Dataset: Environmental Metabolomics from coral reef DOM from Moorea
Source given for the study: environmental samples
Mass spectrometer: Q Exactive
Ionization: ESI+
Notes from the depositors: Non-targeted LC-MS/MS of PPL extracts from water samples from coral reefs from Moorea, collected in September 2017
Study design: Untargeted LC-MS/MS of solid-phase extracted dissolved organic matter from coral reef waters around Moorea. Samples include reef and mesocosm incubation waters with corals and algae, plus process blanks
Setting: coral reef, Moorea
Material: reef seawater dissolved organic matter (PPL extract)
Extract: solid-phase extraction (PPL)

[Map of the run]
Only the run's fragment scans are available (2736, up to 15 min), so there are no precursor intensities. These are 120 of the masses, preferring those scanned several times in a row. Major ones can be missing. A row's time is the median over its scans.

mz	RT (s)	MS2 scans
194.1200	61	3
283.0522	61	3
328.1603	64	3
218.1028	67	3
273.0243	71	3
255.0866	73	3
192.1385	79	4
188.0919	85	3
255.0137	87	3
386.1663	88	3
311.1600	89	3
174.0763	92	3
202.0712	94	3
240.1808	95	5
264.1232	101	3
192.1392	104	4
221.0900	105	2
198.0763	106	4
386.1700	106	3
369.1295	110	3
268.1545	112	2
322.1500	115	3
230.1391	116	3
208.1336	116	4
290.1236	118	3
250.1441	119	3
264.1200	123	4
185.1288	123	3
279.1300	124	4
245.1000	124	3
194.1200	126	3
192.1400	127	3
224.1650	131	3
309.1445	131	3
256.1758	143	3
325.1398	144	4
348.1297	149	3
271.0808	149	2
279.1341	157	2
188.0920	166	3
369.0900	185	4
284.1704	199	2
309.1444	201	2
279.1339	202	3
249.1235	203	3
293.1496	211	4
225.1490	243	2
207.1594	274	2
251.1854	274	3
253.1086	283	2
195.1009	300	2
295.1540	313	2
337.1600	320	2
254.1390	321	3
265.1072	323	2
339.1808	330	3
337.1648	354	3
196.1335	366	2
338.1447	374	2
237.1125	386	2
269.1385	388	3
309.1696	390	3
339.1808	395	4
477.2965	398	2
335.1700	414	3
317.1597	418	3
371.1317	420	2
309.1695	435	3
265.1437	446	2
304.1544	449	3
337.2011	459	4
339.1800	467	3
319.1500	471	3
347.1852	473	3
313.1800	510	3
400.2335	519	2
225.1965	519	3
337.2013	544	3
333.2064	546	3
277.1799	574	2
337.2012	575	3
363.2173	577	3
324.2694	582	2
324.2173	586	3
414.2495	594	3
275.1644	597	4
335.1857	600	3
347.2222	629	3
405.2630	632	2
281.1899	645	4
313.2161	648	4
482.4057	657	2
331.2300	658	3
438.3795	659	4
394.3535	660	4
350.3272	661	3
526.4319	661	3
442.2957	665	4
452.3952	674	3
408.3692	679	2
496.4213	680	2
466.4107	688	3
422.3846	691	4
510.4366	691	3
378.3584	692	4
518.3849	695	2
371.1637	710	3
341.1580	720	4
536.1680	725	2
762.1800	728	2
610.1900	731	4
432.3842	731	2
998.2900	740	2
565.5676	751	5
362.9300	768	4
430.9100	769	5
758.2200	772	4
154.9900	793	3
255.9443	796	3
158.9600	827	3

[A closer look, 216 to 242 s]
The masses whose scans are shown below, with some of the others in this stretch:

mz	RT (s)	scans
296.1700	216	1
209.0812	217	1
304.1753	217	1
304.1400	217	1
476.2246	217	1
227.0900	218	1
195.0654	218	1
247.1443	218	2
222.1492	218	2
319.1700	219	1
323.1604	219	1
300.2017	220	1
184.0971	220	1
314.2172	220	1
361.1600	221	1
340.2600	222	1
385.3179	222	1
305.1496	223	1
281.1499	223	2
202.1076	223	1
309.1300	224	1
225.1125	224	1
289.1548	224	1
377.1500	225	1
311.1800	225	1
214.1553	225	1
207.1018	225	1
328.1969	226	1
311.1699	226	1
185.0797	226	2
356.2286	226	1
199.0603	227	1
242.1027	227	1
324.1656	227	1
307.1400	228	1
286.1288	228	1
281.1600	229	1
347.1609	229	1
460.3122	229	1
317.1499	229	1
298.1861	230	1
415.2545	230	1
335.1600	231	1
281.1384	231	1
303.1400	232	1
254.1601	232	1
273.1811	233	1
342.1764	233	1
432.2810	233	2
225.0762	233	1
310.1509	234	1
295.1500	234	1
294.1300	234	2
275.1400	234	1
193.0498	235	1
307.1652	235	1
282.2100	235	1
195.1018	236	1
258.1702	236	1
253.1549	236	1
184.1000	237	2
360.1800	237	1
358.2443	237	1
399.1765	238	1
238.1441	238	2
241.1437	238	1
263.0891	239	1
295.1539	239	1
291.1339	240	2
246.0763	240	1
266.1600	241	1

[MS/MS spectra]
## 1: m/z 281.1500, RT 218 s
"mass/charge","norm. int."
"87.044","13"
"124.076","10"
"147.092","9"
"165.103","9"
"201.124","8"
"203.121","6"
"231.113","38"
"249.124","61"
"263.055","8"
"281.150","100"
Ion formula probably C14H21N2O4+. This scan alone may not settle the call. (p = 0.84).
Peak assignments: 87.044: C4H7O2+ (loss of C10H14N2O2); 124.076: C7H10NO+ (loss of C7H11NO3); 147.092: C9H11N2+ (loss of C5H10O4); 165.103: C9H13N2O+ (loss of C5H8O3); 201.124: C9H17N2O3+ (loss of C5H4O); 231.113: C13H15N2O2+; 249.124: C13H17N2O3+ (loss of CH4O); 281.150: precursor

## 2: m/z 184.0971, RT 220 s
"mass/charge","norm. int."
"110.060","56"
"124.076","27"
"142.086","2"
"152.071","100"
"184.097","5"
C9H14NO3+; most likely C9H13NO3 as [M+H]+. No structure assigned. (p = 0.81).
Peak assignments: 110.060: C6H8NO+ (loss of C3H6O2); 124.076: C7H10NO+ (loss of C2H4O2); 152.071: C8H10NO2+ (loss of CH4O); 184.097: precursor

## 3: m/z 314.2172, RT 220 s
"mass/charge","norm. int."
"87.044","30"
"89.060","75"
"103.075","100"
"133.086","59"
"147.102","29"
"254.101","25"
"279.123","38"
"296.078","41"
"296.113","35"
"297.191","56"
C13H32NO7+; most likely C13H28O7 as [M+NH4]+. No structure assigned. (p = 0.93).
Peak assignments: 87.044: C4H7O2+; 89.060: C4H9O2+; 103.075: C5H11O2+; 133.086: C6H13O3+; 147.102: C7H15O3+; 297.191: C13H29O7+ (loss of NH3)
Chance of each structure for C13H28O7 [M+NH4]+: 0.46 hexaethylene glycol monomethyl ether, COCCOCCOCCOCCOCCOCCO; 0.54 other

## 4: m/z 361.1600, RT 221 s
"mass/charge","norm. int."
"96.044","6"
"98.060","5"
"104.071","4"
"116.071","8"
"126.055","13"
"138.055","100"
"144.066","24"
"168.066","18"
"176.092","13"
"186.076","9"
Ion formula probably C15H25N2O8+. (p = 0.62).
Peak assignments: 96.044: C5H6NO+; 98.060: C5H8NO+; 104.071: C4H10NO2+; 116.071: C5H10NO2+; 126.055: C6H8NO2+; 138.055: C7H8NO2+; 144.066: C6H10NO3+; 168.066: C8H10NO3+ (loss of C7H15NO5); 176.092: C7H14NO4+ (loss of C8H11NO4); 186.076: C8H12NO4+ (loss of C7H13NO4)
Chance of each structure: 0.09 COC(=O)C(C)NC(=O)C(C)OC1C(O)C2COC(O2)C1NC(C)=O as [M+H]+ (in silico); 0.04 COC(=O)C(C)NC(=O)C(C)OC1C(O)C(CO)OC(O)C1NC(C)=O as [M+H-H2O]+ (in silico); 0.87 other

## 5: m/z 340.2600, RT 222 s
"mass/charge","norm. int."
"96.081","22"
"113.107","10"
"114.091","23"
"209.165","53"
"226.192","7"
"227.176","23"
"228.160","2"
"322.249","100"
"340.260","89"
Composition C18H34N3O3+; not identified further. (p = 0.99).
Peak assignments: 96.081: C6H10N+; 113.107: C6H13N2+; 114.091: C6H12NO+; 209.165: C12H21N2O+ (loss of C6H13NO2); 226.192: C12H24N3O+ (loss of C6H10O2); 227.176: C12H23N2O2+ (loss of C6H11NO); 322.249: C18H32N3O2+ (loss of H2O); 340.260: precursor

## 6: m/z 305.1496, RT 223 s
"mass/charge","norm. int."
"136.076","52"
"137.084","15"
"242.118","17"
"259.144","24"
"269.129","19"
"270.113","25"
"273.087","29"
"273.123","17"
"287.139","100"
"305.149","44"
C16H21N2O4+; most likely C16H20N2O4 as [M+H]+. No structure assigned. (p = 0.82).
Peak assignments: 136.076: C8H10NO+ (loss of C8H11NO3); 137.084: C8H11NO+•; 242.118: C15H16NO2+ (loss of CH5NO2); 259.144: C15H19N2O2+ (loss of CH2O2); 269.129: C16H17N2O2+ (loss of 2 H2O); 270.113: C16H16NO3+ (loss of H2O + NH3); 273.123: C15H17N2O3+ (loss of CH4O); 287.139: C16H19N2O3+ (loss of H2O); 305.149: precursor

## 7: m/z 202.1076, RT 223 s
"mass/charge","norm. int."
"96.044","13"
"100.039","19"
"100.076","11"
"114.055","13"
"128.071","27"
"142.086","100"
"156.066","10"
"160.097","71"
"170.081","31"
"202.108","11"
Composition C9H16NO4+; not identified further. (p = 1.00).
Peak assignments: 96.044: C5H6NO+ (loss of C4H10O3); 100.039: C4H6NO2+ (loss of C5H10O2); 100.076: C5H10NO+ (loss of C4H6O3); 114.055: C5H8NO2+ (loss of C4H8O2); 128.071: C6H10NO2+ (loss of C3H6O2); 142.086: C7H12NO2+ (loss of C2H4O2); 156.066: C7H10NO3+ (loss of C2H6O); 160.097: C7H14NO3+ (loss of C2H2O); 170.081: C8H12NO3+ (loss of CH4O); 202.108: precursor

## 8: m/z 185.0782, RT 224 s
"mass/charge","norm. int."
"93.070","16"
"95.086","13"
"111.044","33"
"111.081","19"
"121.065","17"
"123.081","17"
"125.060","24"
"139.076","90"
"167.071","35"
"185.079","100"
Ion formula probably C7H14NaO4+. This ion alone may not settle the call.

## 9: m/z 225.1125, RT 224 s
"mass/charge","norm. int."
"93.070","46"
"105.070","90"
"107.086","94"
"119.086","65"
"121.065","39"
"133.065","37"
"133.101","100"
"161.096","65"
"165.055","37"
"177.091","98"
C12H17O4+; most likely C12H16O4 as [M+H]+. No structure assigned. (p = 0.96).
Peak assignments: 93.070: C7H9+ (loss of C5H8O4); 105.070: C8H9+ (loss of C4H8O4); 107.086: C8H11+ (loss of C4H6O4); 119.086: C9H11+ (loss of C3H6O4); 121.065: C8H9O+ (loss of C4H8O3); 133.065: C9H9O+ (loss of C3H8O3); 133.101: C10H13+ (loss of C2H4O4); 161.096: C11H13O+ (loss of CH2O2 + H2O); 165.055: C9H9O3+ (loss of C3H8O); 177.091: C11H13O2+ (loss of CH4O2)

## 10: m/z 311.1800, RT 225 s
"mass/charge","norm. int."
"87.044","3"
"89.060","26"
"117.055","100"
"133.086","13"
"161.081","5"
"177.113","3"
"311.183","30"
By mass alone: 133.086 C6H13O3+, 117.055 C5H9O3+, 89.060 C4H9O2+.

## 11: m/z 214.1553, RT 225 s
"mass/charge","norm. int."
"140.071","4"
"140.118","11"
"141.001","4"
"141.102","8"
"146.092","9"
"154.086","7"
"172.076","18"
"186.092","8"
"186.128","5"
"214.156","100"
Ion formula probably C10H20N3O2+.

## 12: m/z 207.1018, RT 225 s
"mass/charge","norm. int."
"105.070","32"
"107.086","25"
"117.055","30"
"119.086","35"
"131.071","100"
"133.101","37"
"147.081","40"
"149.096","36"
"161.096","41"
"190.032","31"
Elutes with scan 9, and the two masses fit one molecule, C12H16O4, as [M+H]+ there and [M+H-H2O]+ here. That would make the ion C12H15O3+.
Peak assignments: 105.070: C8H9+ (loss of C4H6O3); 107.086: C8H11+ (loss of C4H4O3); 117.055: C5H9O3+ (loss of C7H6); 119.086: C9H11+ (loss of C3H4O3); 131.071: C6H11O3+ (loss of C6H4); 133.101: C10H13+ (loss of C2H2O3); 147.081: C10H11O+ (loss of C2H4O2); 149.096: C10H13O+ (loss of C2H2O2); 161.096: C11H13O+ (loss of CH2O2)

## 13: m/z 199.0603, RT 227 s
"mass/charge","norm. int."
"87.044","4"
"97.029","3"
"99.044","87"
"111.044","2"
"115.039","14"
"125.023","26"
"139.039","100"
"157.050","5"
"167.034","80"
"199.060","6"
Composition C9H11O5+; not identified further. (p = 1.00).
Peak assignments: 87.044: C4H7O2+ (loss of C5H4O3); 99.044: C5H7O2+ (loss of C4H4O3); 115.039: C5H7O3+ (loss of C4H4O2); 125.023: C6H5O3+ (loss of C3H6O2); 139.039: C7H7O3+ (loss of C2H4O2); 157.050: C7H9O4+ (loss of C2H2O); 167.034: C8H7O4+ (loss of CH4O); 199.060: precursor

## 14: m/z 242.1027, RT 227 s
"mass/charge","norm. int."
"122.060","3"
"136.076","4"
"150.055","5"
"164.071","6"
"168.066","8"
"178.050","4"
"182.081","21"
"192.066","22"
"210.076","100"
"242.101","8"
C11H16NO5+; most likely C11H15NO5 as [M+H]+. No structure assigned. (p = 0.89).
Peak assignments: 136.076: C8H10NO+ (loss of C3H6O4); 150.055: C8H8NO2+ (loss of C3H8O3); 164.071: C9H10NO2+ (loss of C2H6O3); 168.066: C8H10NO3+ (loss of C3H6O2); 182.081: C9H12NO3+ (loss of C2H4O2); 192.066: C10H10NO3+; 210.076: C10H12NO4+ (loss of CH4O); 242.101: precursor

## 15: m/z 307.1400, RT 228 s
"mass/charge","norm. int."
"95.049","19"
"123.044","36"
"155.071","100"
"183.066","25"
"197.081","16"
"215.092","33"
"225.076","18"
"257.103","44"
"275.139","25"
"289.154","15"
By mass alone: 155.071 C8H11O3+, 123.044 C7H7O2+, 95.049 C6H7O+.

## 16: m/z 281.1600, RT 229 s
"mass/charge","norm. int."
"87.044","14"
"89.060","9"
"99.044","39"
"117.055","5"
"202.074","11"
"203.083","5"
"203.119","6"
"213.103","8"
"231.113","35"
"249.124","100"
Composition C12H25O7+; not identified further. This scan alone may not settle the call. Much of the strong signal is not assigned to this ion.

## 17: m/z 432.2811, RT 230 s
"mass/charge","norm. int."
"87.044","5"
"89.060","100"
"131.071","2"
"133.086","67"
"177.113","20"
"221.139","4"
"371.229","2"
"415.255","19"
Likely Nonaethylene glycol, OCCOCCOCCOCCOCCOCCOCCOCCOCCO (C18H38O10, [M+NH4]+). (p = 0.88).
Peak assignments: 87.044: C4H7O2+; 89.060: C4H9O2+ (piece *CCOCCO); 133.086: C6H13O3+ (piece *CCOCCOCCO); 177.113: C8H17O4+ (piece *CCOCCOCCOCCO); 415.255: C18H39O10+ (loss of NH3)
Chance of each structure for C18H38O10 [M+NH4]+: 0.88 Nonaethylene glycol, OCCOCCOCCOCCOCCOCCOCCOCCOCCO; 0.12 other

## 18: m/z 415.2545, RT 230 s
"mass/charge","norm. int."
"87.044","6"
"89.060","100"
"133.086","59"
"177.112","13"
Comes out with scan 17, and together they fit one molecule, C18H38O10, as [M+NH4]+ there and [M+H]+ here. Formula C18H38O10, ion [M+H]+. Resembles Nonaethylene glycol (OCCOCCOCCOCCOCCOCCOCCOCCOCCO) but not peak for peak; possibly an isomer.
Peak assignments: 87.044: C4H7O2+; 89.060: C4H9O2+; 133.086: C6H13O3+; 177.112: C8H17O4+

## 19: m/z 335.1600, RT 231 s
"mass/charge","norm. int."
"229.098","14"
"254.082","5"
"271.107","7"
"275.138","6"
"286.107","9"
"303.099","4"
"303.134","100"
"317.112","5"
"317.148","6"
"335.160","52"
Composition C17H23N2O5+; not identified further. (p = 0.90).
Peak assignments: 229.098: C13H13N2O2+ (loss of C4H10O3); 254.082: C15H12NO3+; 271.107: C15H15N2O3+; 286.107: C16H16NO4+; 303.134: C16H19N2O4+ (loss of CH4O); 335.160: precursor

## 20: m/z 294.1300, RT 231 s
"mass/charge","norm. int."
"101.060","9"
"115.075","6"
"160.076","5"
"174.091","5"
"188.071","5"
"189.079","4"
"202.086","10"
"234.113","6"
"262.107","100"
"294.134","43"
By mass alone: 115.075 C6H11O2+, 101.060 C5H9O2+.

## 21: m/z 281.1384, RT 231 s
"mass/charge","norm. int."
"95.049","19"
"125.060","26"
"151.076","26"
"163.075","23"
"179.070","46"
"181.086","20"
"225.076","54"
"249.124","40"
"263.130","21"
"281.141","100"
Precursor loses C4H8 to 225.076. By mass alone: 125.060 C7H9O2+, 95.049 C6H7O+.

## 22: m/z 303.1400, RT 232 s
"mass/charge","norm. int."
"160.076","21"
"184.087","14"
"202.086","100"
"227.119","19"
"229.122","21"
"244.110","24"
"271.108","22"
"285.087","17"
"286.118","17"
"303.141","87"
Not annotated.

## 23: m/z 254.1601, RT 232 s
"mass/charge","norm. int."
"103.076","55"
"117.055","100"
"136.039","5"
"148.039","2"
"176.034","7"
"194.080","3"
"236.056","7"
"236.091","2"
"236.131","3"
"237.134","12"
C10H24NO6+; most likely C10H20O6 as [M+NH4]+. No structure assigned. (p = 0.98). Likely class: Carboxylic acids and derivatives.
Peak assignments: 103.076: C5H11O2+ (loss of C5H13NO4); 117.055: C5H9O3+; 237.134: C10H21O6+ (loss of NH3)
Chance of each structure for C10H20O6 [M+NH4]+: 0.15 2-[2-(2-methoxyethoxy)ethoxy]ethyl 2-methoxyacetate, COCCOCCOCCOC(=O)COC; 0.13 methyl 2-[2-[2-(2-methoxyethoxy)ethoxy]ethoxy]acetate, COCCOCCOCCOCC(=O)OC; 0.12 COCCOCCOCCOC(=O)C(C)O (in silico); 0.60 other

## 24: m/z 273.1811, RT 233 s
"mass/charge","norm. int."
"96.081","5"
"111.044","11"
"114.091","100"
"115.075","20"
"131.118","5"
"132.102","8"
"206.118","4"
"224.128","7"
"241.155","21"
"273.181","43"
C13H25N2O4+; most likely C13H24N2O4 as [M+H]+. No structure assigned. (p = 0.99).
Peak assignments: 96.081: C6H10N+ (loss of C7H15NO4); 111.044: C6H7O2+ (loss of C7H18N2O2); 114.091: C6H12NO+ (loss of C7H13NO3); 115.075: C6H11O2+ (loss of C7H14N2O2); 131.118: C6H15N2O+ (loss of C7H10O3); 132.102: C6H14NO2+ (loss of C7H11NO2); 206.118: C12H16NO2+; 224.128: C12H18NO3+; 241.155: C12H21N2O3+ (loss of CH4O); 273.181: precursor
Chance of each structure for C13H24N2O4 [M+H]+: 0.07 NC(=O)CCCCCNC(=O)CCCCCC(=O)O (in silico); 0.05 COC(=O)CCCCC(=O)NCCCCCC(N)=O (in silico); 0.88 other

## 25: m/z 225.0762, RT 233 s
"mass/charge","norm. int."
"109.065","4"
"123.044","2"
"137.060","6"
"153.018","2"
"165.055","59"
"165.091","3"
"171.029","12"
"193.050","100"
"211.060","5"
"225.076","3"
Composition C11H13O5+; not identified further. (p = 1.00).
Peak assignments: 109.065: C7H9O+ (loss of C4H4O4); 137.060: C8H9O2+ (loss of C3H4O3); 165.055: C9H9O3+ (loss of C2H4O2); 171.029: C7H7O5+ (loss of C4H6); 193.050: C10H9O4+ (loss of CH4O); 211.060: C10H11O5+ (loss of CH2); 225.076: precursor

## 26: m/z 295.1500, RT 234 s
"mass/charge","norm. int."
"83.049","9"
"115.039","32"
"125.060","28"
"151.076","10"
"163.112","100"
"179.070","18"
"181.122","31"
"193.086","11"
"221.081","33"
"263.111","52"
Ion formula probably C11H23N2O7+. This ion alone may not settle the call. Much of the strong signal is not assigned to this ion.

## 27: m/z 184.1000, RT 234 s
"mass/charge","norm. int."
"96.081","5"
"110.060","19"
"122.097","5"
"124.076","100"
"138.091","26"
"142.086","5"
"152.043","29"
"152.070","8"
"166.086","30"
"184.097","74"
Unassigned.

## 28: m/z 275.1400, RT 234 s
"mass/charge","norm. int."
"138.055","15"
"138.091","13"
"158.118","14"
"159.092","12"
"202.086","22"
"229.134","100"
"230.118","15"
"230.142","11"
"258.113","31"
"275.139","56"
Composition C15H19N2O3+; not identified further. (p = 0.98).
Peak assignments: 138.055: C7H8NO2+ (loss of C8H11NO); 138.091: C8H12NO+ (loss of C7H7NO2); 159.092: C10H11N2+ (loss of C5H8O3); 202.086: C12H12NO2+ (loss of C3H7NO); 229.134: C14H17N2O+ (loss of CH2O2); 230.118: C14H16NO2+ (loss of CH3NO); 230.142: C14H18N2O+•; 258.113: C15H16NO3+ (loss of NH3); 275.139: precursor

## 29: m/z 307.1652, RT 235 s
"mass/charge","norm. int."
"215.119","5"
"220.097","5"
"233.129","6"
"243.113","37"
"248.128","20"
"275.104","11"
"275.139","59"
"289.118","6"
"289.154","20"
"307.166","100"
Ion formula probably C16H23N2O4+. (p = 0.52).
Peak assignments: 215.119: C13H15N2O+ (loss of C3H8O3); 220.097: C12H14NO3+ (loss of C4H9NO); 233.129: C13H17N2O2+ (loss of C3H6O2); 243.113: C14H15N2O2+; 248.128: C14H18NO3+ (loss of C2H5NO); 275.139: C15H19N2O3+ (loss of CH4O); 289.154: C16H21N2O3+ (loss of H2O); 307.166: precursor

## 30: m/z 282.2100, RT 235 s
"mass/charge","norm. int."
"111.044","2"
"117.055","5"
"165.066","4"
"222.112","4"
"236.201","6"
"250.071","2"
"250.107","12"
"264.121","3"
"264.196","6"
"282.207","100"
No annotation.

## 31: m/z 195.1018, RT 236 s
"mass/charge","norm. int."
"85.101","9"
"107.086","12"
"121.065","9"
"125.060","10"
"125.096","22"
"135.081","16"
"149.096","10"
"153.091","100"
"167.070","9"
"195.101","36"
Composition C11H15O3+; not identified further. (p = 1.00).
Peak assignments: 107.086: C8H11+ (loss of C3H4O3); 121.065: C8H9O+ (loss of C3H6O2); 125.060: C7H9O2+ (loss of C4H6O); 125.096: C8H13O+ (loss of C3H2O2); 135.081: C9H11O+ (loss of C2H4O2); 149.096: C10H13O+ (loss of CH2O2); 153.091: C9H13O2+ (loss of C2H2O); 167.070: C9H11O3+ (loss of C2H4); 195.101: precursor

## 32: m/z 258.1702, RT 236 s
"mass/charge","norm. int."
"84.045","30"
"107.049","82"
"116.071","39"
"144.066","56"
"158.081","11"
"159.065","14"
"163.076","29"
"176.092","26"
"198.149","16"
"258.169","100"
C13H24NO4+; most likely C13H23NO4 as [M+H]+. No structure assigned. (p = 0.86).
Peak assignments: 84.045: C4H6NO+ (loss of C9H18O3); 107.049: C7H7O+; 116.071: C5H10NO2+ (loss of C8H14O2); 144.066: C6H10NO3+ (loss of C7H14O); 158.081: C7H12NO3+ (loss of C6H12O); 159.065: C7H11O4+ (loss of C6H13N); 163.076: C10H11O2+; 176.092: C7H14NO4+ (loss of C6H10); 198.149: C11H20NO2+ (loss of C2H4O2); 258.169: precursor
Chance of each structure for C13H23NO4 [M+H]+: 0.11 COC(=O)CCC(NC1CCCCC1)C(=O)OC (in silico); 0.89 other

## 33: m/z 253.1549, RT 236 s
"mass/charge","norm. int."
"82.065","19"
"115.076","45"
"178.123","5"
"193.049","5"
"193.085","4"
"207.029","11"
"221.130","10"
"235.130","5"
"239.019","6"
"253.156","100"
Ion formula probably C13H21N2O3+. This ion alone may not settle the call. (p = 0.78).
Peak assignments: 82.065: C5H8N+ (loss of C8H13NO3); 115.076: C6H11O2+ (loss of C7H10N2O); 178.123: C11H16NO+ (loss of C2H5NO2); 221.130: C12H17N2O2+ (loss of CH4O); 253.156: precursor

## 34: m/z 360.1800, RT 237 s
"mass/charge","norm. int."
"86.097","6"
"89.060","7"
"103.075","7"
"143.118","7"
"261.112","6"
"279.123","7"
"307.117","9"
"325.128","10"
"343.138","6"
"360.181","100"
Reads as metal adduct ion. (p = 0.53)

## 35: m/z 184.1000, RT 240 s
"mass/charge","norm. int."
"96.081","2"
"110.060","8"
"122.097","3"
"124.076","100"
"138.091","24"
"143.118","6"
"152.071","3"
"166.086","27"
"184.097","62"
Unassigned.

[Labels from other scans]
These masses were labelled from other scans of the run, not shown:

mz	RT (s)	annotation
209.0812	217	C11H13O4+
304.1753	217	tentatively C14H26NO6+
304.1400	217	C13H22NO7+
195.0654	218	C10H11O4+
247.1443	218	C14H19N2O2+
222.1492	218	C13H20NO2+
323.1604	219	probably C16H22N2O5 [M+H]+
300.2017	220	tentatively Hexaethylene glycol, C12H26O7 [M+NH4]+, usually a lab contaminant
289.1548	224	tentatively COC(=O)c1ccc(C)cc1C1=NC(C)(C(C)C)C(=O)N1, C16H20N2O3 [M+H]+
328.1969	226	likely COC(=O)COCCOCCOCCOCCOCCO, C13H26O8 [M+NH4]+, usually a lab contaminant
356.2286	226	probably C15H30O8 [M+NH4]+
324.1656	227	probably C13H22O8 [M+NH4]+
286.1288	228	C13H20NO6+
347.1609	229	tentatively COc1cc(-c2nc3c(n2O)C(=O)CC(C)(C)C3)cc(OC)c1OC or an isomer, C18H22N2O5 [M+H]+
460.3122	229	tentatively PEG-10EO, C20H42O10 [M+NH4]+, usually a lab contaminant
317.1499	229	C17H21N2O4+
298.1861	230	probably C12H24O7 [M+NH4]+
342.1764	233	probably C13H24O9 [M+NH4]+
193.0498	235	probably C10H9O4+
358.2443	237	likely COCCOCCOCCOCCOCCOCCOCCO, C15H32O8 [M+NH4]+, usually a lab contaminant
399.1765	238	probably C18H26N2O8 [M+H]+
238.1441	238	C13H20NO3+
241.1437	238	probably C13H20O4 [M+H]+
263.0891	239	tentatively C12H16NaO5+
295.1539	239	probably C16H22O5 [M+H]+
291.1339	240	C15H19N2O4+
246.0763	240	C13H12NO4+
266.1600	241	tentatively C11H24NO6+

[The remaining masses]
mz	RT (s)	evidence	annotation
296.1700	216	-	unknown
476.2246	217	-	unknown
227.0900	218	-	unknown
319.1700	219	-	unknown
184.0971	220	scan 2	probably C9H13NO3 [M+H]+
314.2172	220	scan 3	probably C13H28O7 [M+NH4]+, in a PEG-type series, so probably a contaminant
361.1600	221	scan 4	tentatively C15H25N2O8+
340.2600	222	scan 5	C18H34N3O3+
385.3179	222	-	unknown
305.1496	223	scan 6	probably C16H20N2O4 [M+H]+
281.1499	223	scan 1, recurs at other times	tentatively C14H21N2O4+ (perhaps background, or a peak's tail)
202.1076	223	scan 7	C9H16NO4+
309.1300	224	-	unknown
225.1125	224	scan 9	probably C12H16O4 [M+H]+
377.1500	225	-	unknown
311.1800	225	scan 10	unknown
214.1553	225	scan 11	tentatively C10H20N3O2+
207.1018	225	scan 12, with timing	probably [M+H-H2O]+ of the molecule that gives 225.1125 (C12H16O4)
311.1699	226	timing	probably [M+H]+ of the molecule that gives 328.1969 (likely COC(=O)COCCOCCOCCOCCOCCO), usually a lab contaminant
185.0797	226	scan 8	tentatively C7H14NaO4+
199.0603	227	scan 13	C9H11O5+
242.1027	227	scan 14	probably C11H15NO5 [M+H]+
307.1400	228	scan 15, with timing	probably [M+H]+ of the molecule that gives 324.1656 (C13H22O8)
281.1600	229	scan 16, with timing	probably [M+H]+ of the molecule that gives 298.1861 (C12H24O7)
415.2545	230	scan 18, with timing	probably [M+H]+ of the molecule that gives 432.2810 (likely Nonaethylene glycol), usually a lab contaminant
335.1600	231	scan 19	C17H23N2O5+
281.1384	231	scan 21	unknown
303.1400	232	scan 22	unknown
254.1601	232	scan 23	probably C10H20O6 [M+NH4]+
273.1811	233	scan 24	probably C13H24N2O4 [M+H]+
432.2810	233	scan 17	likely Nonaethylene glycol, C18H38O10 [M+NH4]+, usually a lab contaminant
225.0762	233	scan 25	C11H13O5+
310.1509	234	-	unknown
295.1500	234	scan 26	tentatively C11H23N2O7+ (the spectrum may be mixed)
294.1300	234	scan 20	unknown
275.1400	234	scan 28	C15H19N2O3+
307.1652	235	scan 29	tentatively C16H23N2O4+
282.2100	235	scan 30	unknown
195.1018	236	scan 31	C11H15O3+
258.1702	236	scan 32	probably C13H23NO4 [M+H]+
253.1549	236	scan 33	tentatively C13H21N2O3+
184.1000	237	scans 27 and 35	unknown
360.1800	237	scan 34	probably a metal adduct ion

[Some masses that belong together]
- At 224 s, 2 masses probably come from one molecule, C12H16O4: 225.1125 [M+H]+ and 207.1018 [M+H-H2O]+.
- At 226 s, 2 masses probably come from one molecule, likely COC(=O)COCCOCCOCCOCCOCCO (C13H26O8), usually a lab contaminant: 328.1969 [M+NH4]+ and 311.1699 [M+H]+.
- At 227 s, 2 masses probably come from one molecule, C13H22O8: 324.1656 [M+NH4]+ and 307.1400 [M+H]+.
- At 230 s, 2 masses probably come from one molecule, C12H24O7: 298.1861 [M+NH4]+ and 281.1600 [M+H]+.
- At 233 s, 2 masses probably come from one molecule, likely Nonaethylene glycol (C18H38O10), usually a lab contaminant: 432.2810 [M+NH4]+ and 415.2545 [M+H]+.